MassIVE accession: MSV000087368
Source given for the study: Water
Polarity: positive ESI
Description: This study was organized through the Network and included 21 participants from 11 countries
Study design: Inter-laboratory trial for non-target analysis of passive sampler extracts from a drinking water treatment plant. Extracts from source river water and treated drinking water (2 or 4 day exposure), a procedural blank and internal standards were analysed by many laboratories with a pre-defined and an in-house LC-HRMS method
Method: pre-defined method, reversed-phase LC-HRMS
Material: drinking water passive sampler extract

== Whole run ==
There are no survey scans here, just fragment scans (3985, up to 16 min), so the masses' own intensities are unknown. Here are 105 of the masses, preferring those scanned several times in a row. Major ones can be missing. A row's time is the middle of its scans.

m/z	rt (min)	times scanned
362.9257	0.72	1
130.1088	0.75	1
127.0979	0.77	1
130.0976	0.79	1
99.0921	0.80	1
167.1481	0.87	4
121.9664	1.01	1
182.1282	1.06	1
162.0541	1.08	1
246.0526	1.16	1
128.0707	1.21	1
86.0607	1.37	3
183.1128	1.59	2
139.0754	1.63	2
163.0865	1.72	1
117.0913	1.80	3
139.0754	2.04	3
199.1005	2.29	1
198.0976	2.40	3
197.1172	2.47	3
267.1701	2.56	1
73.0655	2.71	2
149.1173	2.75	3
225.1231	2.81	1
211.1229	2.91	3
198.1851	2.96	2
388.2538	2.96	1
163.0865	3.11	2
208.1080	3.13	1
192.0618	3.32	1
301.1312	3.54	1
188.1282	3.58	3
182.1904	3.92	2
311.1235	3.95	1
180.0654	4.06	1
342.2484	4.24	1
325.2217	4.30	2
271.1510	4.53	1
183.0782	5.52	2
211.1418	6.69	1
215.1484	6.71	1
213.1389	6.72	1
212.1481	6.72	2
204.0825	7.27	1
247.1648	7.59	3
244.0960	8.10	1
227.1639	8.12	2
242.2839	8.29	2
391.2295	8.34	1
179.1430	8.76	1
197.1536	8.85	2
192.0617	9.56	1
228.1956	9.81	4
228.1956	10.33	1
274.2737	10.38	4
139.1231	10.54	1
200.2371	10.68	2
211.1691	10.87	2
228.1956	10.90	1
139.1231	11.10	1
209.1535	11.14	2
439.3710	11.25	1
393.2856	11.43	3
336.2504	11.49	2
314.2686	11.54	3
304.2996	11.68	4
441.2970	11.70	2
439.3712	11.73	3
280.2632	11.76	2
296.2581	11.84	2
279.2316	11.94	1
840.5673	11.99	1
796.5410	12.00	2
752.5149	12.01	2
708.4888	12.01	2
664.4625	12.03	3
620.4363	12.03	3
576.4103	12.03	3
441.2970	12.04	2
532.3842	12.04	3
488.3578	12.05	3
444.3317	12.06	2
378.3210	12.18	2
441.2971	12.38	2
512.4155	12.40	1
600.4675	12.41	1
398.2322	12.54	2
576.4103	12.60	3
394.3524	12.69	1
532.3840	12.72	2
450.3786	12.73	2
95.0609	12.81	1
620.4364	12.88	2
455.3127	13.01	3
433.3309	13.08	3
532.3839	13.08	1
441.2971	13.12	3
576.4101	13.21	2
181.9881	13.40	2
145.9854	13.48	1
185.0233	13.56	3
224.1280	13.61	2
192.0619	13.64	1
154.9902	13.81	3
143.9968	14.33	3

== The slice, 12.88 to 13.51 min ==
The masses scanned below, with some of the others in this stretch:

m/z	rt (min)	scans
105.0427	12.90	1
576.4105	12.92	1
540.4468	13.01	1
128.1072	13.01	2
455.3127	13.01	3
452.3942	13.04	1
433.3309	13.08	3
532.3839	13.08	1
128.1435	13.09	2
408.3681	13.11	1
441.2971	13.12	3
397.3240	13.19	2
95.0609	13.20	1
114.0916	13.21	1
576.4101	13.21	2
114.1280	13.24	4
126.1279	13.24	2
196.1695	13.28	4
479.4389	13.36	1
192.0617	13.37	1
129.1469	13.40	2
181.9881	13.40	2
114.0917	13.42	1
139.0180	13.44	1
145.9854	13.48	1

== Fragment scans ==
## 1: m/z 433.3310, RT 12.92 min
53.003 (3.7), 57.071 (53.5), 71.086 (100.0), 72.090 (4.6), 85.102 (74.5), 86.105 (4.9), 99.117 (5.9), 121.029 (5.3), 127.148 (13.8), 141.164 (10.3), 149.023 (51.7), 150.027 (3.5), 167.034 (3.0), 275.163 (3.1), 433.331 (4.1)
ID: Ion C27H45O4+, likely [M+H]+ of C27H44O4; structure open. Confidence 0.90. Class: Benzene and substituted derivatives.
Possible structures for C27H44O4 [M+H]+ (probability): CC(C)CCCCCCCOC(=O)c1ccccc1C(=O)OCCCCCCC(C)C (0.14); 2-O-decyl 1-O-nonyl benzene-1,2-dicarboxylate, CCCCCCCCCCOC(=O)c1ccccc1C(=O)OCCCCCCCCC (0.09); none of these (0.77)
Peak assignments: 433.331 precursor; 149.023 C8H5O3+; 141.164 C10H21+; 127.148 C9H19+; 121.029 C7H5O2+; 99.117 C7H15+; 85.102 C6H13+; 71.086 C5H11+; 57.071 C4H9+

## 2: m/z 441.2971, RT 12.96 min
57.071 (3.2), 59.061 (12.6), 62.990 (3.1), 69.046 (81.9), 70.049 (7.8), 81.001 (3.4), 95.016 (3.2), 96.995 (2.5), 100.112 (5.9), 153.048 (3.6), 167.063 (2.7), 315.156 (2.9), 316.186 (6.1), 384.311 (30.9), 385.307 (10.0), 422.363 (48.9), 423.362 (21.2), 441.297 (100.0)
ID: Ion formula C26H42NaO4+; adduct and structure open. Another ion of the same compound would help confirm this. Much of the strong signal is not assigned to this ion.

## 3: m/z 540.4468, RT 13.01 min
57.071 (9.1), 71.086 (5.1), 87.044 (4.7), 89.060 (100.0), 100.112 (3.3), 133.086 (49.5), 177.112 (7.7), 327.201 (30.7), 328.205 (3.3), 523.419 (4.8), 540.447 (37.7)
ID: [M+NH4]+ of C28H58O8; a weak lead is CCCCCCCCCCCCCCOCCOCCOCCOCCOCCOCCOCCO or something close to it. Confidence 0.61. Class: Organooxygen compounds.
Peak assignments: 540.447 precursor; 87.044 C4H7O2+; 71.086 C5H11+; 57.071 C4H9+

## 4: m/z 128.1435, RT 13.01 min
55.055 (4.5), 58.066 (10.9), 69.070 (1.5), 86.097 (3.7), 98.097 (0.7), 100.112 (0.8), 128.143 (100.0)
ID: Ion C8H18N+, likely [M+H]+ of C8H17N; structure open. Confidence 0.83.
Possible structures for C8H17N [M+H]+ (probability): N-ethylhex-2-en-1-amine, CCCC=CCNCC (0.21); N-Ethyl-hexahydro-1H-azepine, CCN1CCCCCC1 (0.05); N-Ethylcyclohexylamine, CCNC1CCCCC1 (0.03); none of these (0.71)
Peak assignments: 128.143 precursor; 100.112 C6H14N+; 98.097 C6H12N+; 86.097 C5H12N+; 69.070 C5H9+; 58.066 C3H8N+; 55.055 C4H7+

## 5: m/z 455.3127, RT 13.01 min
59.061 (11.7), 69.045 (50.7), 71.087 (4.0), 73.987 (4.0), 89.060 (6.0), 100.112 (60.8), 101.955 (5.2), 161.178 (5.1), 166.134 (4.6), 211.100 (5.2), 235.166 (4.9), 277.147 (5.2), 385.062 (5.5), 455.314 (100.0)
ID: Elutes with scan 1, and the two masses fit one molecule, C27H44O4, as [M+H]+ there and [M+Na]+ here. The ion is then C27H44NaO4+.

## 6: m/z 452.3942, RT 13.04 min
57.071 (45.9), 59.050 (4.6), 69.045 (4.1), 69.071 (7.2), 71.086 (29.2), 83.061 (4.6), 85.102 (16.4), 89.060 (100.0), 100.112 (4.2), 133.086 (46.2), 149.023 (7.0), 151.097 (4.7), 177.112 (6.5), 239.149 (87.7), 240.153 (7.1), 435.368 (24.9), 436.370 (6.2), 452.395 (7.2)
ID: [M+NH4]+ of C24H50O6; a weak lead is CCCCCCCCCCCCCCOCCOCCOCCOCCOCCO or something close to it. Confidence 0.54. Class: Organooxygen compounds.
Peak assignments: 452.395 precursor; 435.368 C24H51O6+; 239.149 C10H23O6+; 151.097 C6H15O4+; 85.102 C6H13+; 71.086 C5H11+; 69.071 C5H9+; 59.050 C3H7O+; 57.071 C4H9+

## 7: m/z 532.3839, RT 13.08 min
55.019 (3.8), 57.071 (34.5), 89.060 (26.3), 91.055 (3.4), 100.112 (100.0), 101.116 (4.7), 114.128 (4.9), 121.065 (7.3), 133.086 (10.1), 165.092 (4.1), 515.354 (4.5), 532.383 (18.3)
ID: Tentative composition C28H54NO8+. Confidence 0.83.
Peak assignments: 532.383 precursor; 165.092 C10H13O2+; 121.065 C8H9O+; 57.071 C4H9+

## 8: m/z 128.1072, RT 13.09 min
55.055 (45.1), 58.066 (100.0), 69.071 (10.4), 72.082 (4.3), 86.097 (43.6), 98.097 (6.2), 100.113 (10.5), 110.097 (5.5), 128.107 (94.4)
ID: Ion C7H14NO+, likely [M+H]+ of C7H13NO; structure open. Confidence 0.86.
Possible structures for C7H13NO [M+H]+ (probability): azepane-1-carbaldehyde, O=CN1CCCCCC1 (0.07); azocan-2-one, O=C1CCCCCCN1 (0.03); none of these (0.90)
Peak assignments: 128.107 precursor; 110.097 C7H12N+; 100.113 C6H14N+; 98.097 C6H12N+; 86.097 C5H12N+; 72.082 C4H10N+; 69.071 C5H9+; 58.066 C3H8N+; 55.055 C4H7+

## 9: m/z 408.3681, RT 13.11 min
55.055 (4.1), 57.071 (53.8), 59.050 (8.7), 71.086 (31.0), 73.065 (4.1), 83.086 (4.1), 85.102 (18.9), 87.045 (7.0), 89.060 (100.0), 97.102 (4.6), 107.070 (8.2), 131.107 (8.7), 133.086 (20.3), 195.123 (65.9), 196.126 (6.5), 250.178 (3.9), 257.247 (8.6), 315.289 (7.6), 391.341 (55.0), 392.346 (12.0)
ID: [M+NH4]+ of C22H46O5; a weak lead is 2-[2-[2-(2-tetradecoxyethoxy)ethoxy]ethoxy]ethanol, CCCCCCCCCCCCCCOCCOCCOCCOCCO or something close to it. Confidence 0.68. Class: Organooxygen compounds.
Peak assignments: 195.123 C8H19O5+; 131.107 C7H15O2+; 107.070 C4H11O3+; 97.102 C7H13+; 87.045 C4H7O2+; 85.102 C6H13+; 83.086 C6H11+; 73.065 C4H9O+; 71.086 C5H11+; 59.050 C3H7O+; 57.071 C4H9+; 55.055 C4H7+

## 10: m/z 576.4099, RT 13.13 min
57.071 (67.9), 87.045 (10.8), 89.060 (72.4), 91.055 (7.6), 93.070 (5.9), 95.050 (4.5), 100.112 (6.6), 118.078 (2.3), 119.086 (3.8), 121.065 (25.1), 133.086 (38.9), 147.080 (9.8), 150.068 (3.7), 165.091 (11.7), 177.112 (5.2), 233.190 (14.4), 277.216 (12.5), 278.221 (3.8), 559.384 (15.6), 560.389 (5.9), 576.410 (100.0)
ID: Tentatively Anapoe-X-114, CC(C)(C)CC(C)(C)c1ccc(OCCOCCOCCOCCOCCOCCOCCOCCO)cc1 (C30H54O9, [M+NH4]+). Confidence 0.63. Class: Benzene and substituted derivatives.
Possible structures for C30H54O9 [M+NH4]+ (probability): Anapoe-X-114, CC(C)(C)CC(C)(C)c1ccc(OCCOCCOCCOCCOCCOCCOCCOCCO)cc1 (0.63); CCCCCCCCc1ccc(OCCOCCOCCOCCOCCOCCOCCOCCO)cc1 (0.04); none of these (0.33)
Peak assignments: 576.410 precursor; 559.384 C30H55O9+; 277.216 C18H29O2+; 233.190 C16H25O+; 177.112 C8H17O4+; 165.091 C10H13O2+; 147.080 C10H11O+; 133.086 C6H13O3+; 121.065 C8H9O+; 119.086 C9H11+; 95.050 C6H7O+; 93.070 C7H9+; 91.055 C7H7+; 89.060 C4H9O2+; 87.045 C4H7O2+; 57.071 C4H9+

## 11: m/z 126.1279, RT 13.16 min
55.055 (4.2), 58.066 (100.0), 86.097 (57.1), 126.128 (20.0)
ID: Tentative composition C8H16N+. Confidence 0.68.
Peak assignments: 126.128 precursor; 86.097 C5H12N+; 58.066 C3H8N+; 55.055 C4H7+

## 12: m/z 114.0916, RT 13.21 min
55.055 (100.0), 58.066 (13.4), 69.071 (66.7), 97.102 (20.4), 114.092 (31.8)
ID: [M+H]+ of C6H11NO, probably Caprolactam, OC1=NCCCCC1. Confidence 0.79.
Possible structures for C6H11NO [M+H]+ (probability): Caprolactam, OC1=NCCCCC1 (0.79); none of these (0.21)
Peak assignments: 114.092 precursor; 69.071 C5H9+; 58.066 C3H8N+; 55.055 C4H7+

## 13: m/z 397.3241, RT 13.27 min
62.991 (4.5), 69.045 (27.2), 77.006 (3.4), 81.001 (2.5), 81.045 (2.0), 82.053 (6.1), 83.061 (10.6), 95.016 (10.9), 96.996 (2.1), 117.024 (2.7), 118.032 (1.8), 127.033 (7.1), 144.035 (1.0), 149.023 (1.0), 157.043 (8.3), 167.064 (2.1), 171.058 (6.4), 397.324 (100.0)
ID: Fragments with one fitting formula: 83.061 C4H7N2+, 81.045 C4H5N2+.

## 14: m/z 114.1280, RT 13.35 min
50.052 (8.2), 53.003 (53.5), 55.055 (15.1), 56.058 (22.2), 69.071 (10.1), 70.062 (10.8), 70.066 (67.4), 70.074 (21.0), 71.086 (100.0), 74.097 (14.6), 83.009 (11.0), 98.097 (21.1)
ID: Ion C7H16N+, likely [M+H]+ of C7H15N; structure open. Confidence 0.80.
Peak assignments: 98.097 C6H12N+; 74.097 C4H12N+; 71.086 C5H11+; 70.066 C4H8N+; 69.071 C5H9+; 55.055 C4H7+

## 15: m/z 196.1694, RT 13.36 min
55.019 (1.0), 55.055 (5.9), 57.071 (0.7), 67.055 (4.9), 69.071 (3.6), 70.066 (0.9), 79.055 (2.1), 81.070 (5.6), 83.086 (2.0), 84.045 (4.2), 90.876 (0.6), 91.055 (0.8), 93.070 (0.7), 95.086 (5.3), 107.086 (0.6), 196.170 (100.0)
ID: Ion C12H22NO+, likely [M+H]+ of C12H21NO; structure open. Confidence 0.75.
Possible structures for C12H21NO [M+H]+ (probability): 5-[(E)-oct-1-enyl]pyrrolidin-2-one, CCCCCCC=CC1CCC(=O)N1 (0.17); none of these (0.83)
Peak assignments: 196.170 precursor; 107.086 C8H11+; 95.086 C7H11+; 93.070 C7H9+; 91.055 C7H7+; 84.045 C4H6NO+; 83.086 C6H11+; 81.070 C6H9+; 79.055 C6H7+; 70.066 C4H8N+; 69.071 C5H9+; 67.055 C5H7+; 57.071 C4H9+; 55.055 C4H7+; 55.019 C3H3O+

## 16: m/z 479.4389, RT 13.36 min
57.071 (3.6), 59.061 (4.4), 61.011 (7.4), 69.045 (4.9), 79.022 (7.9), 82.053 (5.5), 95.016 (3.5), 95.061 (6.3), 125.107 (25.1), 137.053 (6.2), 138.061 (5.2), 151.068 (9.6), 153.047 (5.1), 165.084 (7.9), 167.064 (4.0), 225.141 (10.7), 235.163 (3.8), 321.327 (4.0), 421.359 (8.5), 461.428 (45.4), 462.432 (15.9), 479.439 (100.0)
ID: Fragments with one fitting formula: 125.107 C7H13N2+, 95.061 C5H7N2+.

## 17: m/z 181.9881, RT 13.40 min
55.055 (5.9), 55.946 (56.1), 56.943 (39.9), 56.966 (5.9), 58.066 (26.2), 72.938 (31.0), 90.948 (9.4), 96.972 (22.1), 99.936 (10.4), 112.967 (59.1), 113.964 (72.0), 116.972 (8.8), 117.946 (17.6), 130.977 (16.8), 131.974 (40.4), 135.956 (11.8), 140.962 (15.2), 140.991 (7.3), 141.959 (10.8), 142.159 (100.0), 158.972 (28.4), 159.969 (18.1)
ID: Likely inorganic or metal-containing ion. Confidence 0.80.

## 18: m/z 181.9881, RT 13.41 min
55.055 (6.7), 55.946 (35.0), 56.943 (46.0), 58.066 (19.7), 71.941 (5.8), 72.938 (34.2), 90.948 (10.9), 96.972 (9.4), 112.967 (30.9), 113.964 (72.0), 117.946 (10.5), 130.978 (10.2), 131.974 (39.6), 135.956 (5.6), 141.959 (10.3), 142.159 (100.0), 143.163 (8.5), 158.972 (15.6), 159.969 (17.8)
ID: Likely inorganic or metal-containing ion. Confidence 0.80.

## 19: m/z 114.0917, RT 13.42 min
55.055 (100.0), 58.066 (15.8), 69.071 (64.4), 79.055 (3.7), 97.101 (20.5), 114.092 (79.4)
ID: Ion C6H12NO+, likely [M+H]+ of C6H11NO; structure open. A better scan would help confirm this. Confidence 0.71.
Possible structures for C6H11NO [M+H]+ (probability): Caprolactam, OC1=NCCCCC1 (0.17); none of these (0.83)
Peak assignments: 114.092 precursor; 69.071 C5H9+; 58.066 C3H8N+; 55.055 C4H7+

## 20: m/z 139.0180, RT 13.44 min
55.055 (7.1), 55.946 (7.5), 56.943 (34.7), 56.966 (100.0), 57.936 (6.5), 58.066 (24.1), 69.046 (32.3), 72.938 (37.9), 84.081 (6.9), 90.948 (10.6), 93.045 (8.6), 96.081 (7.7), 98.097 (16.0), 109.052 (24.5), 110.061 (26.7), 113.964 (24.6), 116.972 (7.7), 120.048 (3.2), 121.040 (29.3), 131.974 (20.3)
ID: Unknown.

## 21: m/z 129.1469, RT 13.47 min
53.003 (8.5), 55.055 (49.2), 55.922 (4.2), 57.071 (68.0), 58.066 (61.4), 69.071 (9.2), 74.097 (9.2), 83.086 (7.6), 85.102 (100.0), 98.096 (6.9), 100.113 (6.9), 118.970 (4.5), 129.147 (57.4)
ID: Not annotated.

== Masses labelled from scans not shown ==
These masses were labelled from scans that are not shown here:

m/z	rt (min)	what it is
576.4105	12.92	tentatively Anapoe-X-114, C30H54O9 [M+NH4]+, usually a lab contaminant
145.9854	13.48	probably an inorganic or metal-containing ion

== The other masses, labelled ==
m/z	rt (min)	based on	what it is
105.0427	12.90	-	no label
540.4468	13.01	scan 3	tentatively CCCCCCCCCCCCCCOCCOCCOCCOCCOCCOCCOCCO or an isomer, C28H58O8 [M+NH4]+, usually a lab contaminant
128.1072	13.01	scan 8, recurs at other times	probably C7H13NO [M+H]+ (perhaps background, or a peak's tail)
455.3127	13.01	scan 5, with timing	probably [M+Na]+ of the molecule that gives 433.3309 (C27H44O4)
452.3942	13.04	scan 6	tentatively CCCCCCCCCCCCCCOCCOCCOCCOCCOCCO or an isomer, C24H50O6 [M+NH4]+, usually a lab contaminant
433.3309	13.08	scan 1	probably C27H44O4 [M+H]+
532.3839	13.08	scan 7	tentatively C28H54NO8+
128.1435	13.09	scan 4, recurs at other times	probably C8H17N [M+H]+ (perhaps background, or a peak's tail)
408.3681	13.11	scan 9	tentatively 2-[2-[2-(2-tetradecoxyethoxy)ethoxy]ethoxy]ethanol or an isomer, C22H46O5 [M+NH4]+, usually a lab contaminant
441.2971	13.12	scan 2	probably C26H42NaO4+ (the spectrum may be mixed)
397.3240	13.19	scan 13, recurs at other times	no label (perhaps background, or a peak's tail)
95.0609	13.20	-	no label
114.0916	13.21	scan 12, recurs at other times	likely Caprolactam, C6H11NO [M+H]+, usually a lab contaminant (perhaps background, or a peak's tail)
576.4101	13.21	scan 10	tentatively Anapoe-X-114, C30H54O9 [M+NH4]+, usually a lab contaminant
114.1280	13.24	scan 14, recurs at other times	probably C7H15N [M+H]+ (perhaps background, or a peak's tail)
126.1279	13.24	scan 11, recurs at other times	tentatively C8H16N+ (perhaps background, or a peak's tail)
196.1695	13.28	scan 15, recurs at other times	probably C12H21NO [M+H]+ (perhaps background, or a peak's tail)
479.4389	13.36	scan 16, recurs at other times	no label (perhaps background, or a peak's tail)
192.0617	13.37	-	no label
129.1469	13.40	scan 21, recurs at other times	no label (perhaps background, or a peak's tail)
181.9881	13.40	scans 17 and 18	probably an inorganic or metal-containing ion
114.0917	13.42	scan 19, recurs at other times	probably C6H11NO [M+H]+ (perhaps background, or a peak's tail)
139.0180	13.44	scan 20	no label

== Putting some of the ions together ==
- At 13.08 min, 2 masses probably come from one molecule, C27H44O4: 433.3309 [M+H]+ and 455.3127 [M+Na]+.